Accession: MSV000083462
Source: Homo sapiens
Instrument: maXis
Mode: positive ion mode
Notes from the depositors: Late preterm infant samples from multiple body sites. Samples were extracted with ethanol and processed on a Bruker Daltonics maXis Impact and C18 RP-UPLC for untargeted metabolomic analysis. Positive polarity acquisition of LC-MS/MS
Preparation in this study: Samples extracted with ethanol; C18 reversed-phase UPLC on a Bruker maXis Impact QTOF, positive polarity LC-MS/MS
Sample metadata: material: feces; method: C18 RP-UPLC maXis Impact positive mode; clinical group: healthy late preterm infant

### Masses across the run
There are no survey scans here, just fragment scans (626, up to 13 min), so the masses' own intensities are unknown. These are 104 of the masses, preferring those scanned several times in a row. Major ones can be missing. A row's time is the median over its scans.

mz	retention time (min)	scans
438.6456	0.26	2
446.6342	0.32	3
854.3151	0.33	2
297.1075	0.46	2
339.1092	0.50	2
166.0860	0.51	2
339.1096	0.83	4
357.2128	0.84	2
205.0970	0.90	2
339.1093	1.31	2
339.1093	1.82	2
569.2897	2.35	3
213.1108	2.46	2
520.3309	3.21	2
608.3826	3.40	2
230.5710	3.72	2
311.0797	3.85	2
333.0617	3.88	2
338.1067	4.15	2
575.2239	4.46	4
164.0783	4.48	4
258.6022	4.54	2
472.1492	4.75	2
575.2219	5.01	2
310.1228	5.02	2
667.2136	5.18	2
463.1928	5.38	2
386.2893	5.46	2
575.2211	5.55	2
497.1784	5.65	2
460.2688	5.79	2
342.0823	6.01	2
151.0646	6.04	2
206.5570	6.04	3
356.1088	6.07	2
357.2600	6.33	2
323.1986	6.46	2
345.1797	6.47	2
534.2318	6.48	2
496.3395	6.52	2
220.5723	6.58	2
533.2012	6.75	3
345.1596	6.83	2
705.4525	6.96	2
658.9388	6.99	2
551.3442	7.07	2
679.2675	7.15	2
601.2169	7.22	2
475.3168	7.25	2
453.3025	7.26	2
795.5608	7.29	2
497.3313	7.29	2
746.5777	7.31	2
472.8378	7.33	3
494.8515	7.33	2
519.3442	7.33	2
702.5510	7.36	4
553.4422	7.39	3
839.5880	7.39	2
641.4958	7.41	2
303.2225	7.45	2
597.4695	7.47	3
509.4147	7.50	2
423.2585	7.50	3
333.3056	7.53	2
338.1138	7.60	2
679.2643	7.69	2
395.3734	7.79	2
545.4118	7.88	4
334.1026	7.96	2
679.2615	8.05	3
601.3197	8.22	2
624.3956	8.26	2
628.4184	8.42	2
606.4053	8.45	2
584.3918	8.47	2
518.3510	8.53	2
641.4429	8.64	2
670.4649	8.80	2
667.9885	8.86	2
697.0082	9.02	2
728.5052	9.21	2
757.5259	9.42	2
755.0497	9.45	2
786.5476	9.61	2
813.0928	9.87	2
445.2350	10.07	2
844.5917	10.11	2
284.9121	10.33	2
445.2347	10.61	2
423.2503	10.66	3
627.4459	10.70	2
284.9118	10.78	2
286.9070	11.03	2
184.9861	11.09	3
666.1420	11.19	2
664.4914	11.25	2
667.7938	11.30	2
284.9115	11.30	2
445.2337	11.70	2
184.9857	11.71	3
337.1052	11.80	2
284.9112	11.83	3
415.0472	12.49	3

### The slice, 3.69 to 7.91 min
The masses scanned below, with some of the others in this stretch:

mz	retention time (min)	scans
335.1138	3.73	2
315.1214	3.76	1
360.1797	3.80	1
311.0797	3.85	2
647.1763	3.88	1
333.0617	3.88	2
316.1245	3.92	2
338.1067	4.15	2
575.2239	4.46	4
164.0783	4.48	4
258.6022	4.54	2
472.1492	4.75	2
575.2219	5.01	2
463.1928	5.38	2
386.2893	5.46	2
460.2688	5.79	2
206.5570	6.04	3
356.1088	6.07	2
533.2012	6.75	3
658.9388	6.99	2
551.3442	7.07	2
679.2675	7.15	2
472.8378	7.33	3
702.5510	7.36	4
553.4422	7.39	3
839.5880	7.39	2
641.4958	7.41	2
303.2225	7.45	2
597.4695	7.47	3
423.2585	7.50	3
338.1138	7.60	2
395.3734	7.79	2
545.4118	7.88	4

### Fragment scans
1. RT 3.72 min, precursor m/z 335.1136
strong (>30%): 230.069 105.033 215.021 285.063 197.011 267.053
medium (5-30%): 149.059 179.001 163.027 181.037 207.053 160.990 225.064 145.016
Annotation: Likely metal adduct ion.

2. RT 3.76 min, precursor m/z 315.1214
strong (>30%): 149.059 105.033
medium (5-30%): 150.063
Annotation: Likely Diethylene glycol dibenzoate, O=C(OCCOCCOC(=O)c1ccccc1)c1ccccc1 (C18H18O5, [M+H]+). This scan alone may not settle the call.
Structure candidates for C18H18O5 [M+H]+, most likely first:
- 0.71 Diethylene glycol dibenzoate, O=C(OCCOCCOC(=O)c1ccccc1)c1ccccc1
- 0.29 other
Peak assignments:
- 105.033 = C7H5O+ benzoyl
- 149.059 = C9H9O2+

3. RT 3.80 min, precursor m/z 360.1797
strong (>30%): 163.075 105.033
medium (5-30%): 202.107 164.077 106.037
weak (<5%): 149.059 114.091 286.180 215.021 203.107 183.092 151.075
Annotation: Tentatively Di(propylene glycol) dibenzoate, CC(COCC(C)OC(=O)c1ccccc1)OC(=O)c1ccccc1 (C20H22O5, [M+NH4]+). Likely class: Benzene and substituted derivatives.
Structure candidates for C20H22O5 [M+NH4]+, most likely first:
- 0.62 Di(propylene glycol) dibenzoate, CC(COCC(C)OC(=O)c1ccccc1)OC(=O)c1ccccc1
- 0.14 2-(2-benzoyloxypropoxy)propyl benzoate, CC(COC(=O)c1ccccc1)OCC(C)OC(=O)c1ccccc1
- 0.06 2-(1-benzoyloxypropan-2-yloxy)propyl benzoate, CC(COC(=O)c1ccccc1)OC(C)COC(=O)c1ccccc1
- 0.04 3-(3-benzoyloxypropoxy)propyl benzoate, O=C(OCCCOCCCOC(=O)c1ccccc1)c1ccccc1
- 0.14 other
Peak assignments:
- 105.033 = C7H5O+
- 149.059 = C9H9O2+
- 163.075 = C10H11O2+
- 202.107 = C9H16NO4+

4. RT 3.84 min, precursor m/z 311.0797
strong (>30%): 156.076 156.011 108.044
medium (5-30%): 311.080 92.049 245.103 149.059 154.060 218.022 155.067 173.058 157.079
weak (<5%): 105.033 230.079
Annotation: Likely Sulfadimethoxine, COc1cc(NS(=O)(=O)c2ccc(N)cc2)nc(OC)n1 (C12H14N4O4S, [M+H]+).
Structure candidates for C12H14N4O4S [M+H]+, most likely first:
- 0.79 Sulfadimethoxine, COc1cc(NS(=O)(=O)c2ccc(N)cc2)nc(OC)n1
- 0.09 sulphamoprine, COc1cc(OC)nc(NS(=O)(=O)c2ccc(N)cc2)n1
- 0.05 Sulfadoxine, COc1ncnc(NS(=O)(=O)c2ccc(N)cc2)c1OC
- 0.07 other
Peak assignments:
- 92.049 = C6H6N+
- 105.033 = C7H5O+
- 108.044 = C6H6NO+
- 149.059 = C9H9O2+
- 154.060 = C6H8N3O2+
- 156.011 = C6H6NO2S+
- 156.076 = C6H10N3O2+
- 218.022 = C6H8N3O4S+ (loss of C6H7N)
- 245.103 = C12H13N4O2+ (loss of H2O2S)
- 311.080 = precursor

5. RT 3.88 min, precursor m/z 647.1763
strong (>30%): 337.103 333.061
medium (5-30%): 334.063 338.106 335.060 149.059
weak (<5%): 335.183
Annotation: Formula candidates: C34H31O13+ 0.16; C27H35O18+ 0.08.

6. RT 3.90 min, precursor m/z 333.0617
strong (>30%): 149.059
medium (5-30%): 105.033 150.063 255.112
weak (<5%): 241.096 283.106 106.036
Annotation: Appears at about the same time as scan 4, and together they fit one molecule, C12H14N4O4S, as [M+H]+ there and [M+Na]+ here. Likely Sulfadimethoxine, COc1cc(NS(=O)(=O)c2ccc(N)cc2)nc(OC)n1 (C12H14N4O4S, [M+Na]+). Likely class: Benzene and substituted derivatives. Another ion of the same compound would help confirm this.
Peak assignments:
- 105.033 = C7H5O+
- 149.059 = C9H9O2+

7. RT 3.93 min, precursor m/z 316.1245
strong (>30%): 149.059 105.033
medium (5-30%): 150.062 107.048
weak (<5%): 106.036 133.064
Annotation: Likely Diethylene glycol dibenzoate, O=C(OCCOCCOC(=O)c1ccccc1)c1ccccc1 (C18H18O5, [M+H]+). What was isolated is the M+1 isotope of that ion.

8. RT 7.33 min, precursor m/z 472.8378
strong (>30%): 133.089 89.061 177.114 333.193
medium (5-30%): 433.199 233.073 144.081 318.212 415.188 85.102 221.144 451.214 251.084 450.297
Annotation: Small ions: 89.061 C4H9O2+, 85.102 C6H13+. Often a marker: 89.061 (polyethylene glycol unit); isomers are possible.

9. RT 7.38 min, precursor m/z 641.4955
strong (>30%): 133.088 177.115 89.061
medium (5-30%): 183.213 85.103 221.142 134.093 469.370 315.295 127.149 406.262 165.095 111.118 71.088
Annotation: Small ions: 127.149 C9H19+, 111.118 C8H15+, 85.103 C6H13+.

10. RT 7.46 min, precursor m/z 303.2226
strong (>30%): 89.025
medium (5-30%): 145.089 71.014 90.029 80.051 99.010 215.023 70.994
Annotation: Small ions: 80.051 C5H6N+, 71.014 C3H3O2+.

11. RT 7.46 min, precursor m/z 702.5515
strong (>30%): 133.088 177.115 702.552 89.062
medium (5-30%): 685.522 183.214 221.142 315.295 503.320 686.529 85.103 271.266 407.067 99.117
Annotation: Precursor loses NH3 to 685.522. Small ions: 99.117 C7H15+, 85.103 C6H13+.

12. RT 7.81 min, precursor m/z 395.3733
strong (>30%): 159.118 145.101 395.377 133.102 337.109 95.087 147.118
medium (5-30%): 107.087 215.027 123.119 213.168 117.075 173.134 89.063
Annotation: Formula candidates: C23H47N4O+ 0.10. Small ions: 145.101 C11H13+, 107.087 C8H11+.

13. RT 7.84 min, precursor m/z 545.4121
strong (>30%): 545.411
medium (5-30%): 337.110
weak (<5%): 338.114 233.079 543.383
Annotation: Best ion formula, uncertain: C32H58NaO5+. Another ion of the same compound would help confirm this.

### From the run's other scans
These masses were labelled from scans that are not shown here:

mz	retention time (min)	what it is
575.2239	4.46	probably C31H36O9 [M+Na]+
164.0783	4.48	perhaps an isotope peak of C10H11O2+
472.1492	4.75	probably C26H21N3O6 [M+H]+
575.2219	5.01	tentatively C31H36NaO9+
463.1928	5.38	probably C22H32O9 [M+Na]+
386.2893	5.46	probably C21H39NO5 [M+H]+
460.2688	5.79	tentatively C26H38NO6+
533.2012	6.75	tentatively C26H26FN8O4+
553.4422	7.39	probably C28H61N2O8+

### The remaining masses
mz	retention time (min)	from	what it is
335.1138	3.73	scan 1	probably a metal adduct ion
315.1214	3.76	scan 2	likely Diethylene glycol dibenzoate, C18H18O5 [M+H]+, usually a lab contaminant
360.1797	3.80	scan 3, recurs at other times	tentatively Di(propylene glycol) dibenzoate, C20H22O5 [M+NH4]+, usually a lab contaminant (perhaps background, or a peak's tail)
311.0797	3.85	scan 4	likely Sulfadimethoxine, C12H14N4O4S [M+H]+, often an added standard
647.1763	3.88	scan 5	unlabelled
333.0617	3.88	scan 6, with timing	probably [M+Na]+ of the molecule that gives 311.0797 (likely Sulfadimethoxine), often an added standard
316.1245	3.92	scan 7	perhaps an isotope peak of C18H19O5+
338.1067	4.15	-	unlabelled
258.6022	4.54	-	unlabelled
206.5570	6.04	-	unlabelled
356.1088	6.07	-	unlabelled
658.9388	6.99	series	probably a PEG-type polymer or detergent, one of a series with steps of C2H4O
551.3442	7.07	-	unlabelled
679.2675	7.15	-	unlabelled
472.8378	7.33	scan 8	unlabelled
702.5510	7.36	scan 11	unlabelled
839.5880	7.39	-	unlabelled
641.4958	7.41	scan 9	unlabelled
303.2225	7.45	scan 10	unlabelled
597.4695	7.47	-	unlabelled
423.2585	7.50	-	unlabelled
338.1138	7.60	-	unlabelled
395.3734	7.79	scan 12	unlabelled
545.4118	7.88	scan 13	tentatively C32H58NaO5+

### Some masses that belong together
- At 3.85 min, 2 masses probably come from one molecule, likely Sulfadimethoxine (C12H14N4O4S), often an added standard: 311.0797 [M+H]+ and 333.0617 [M+Na]+.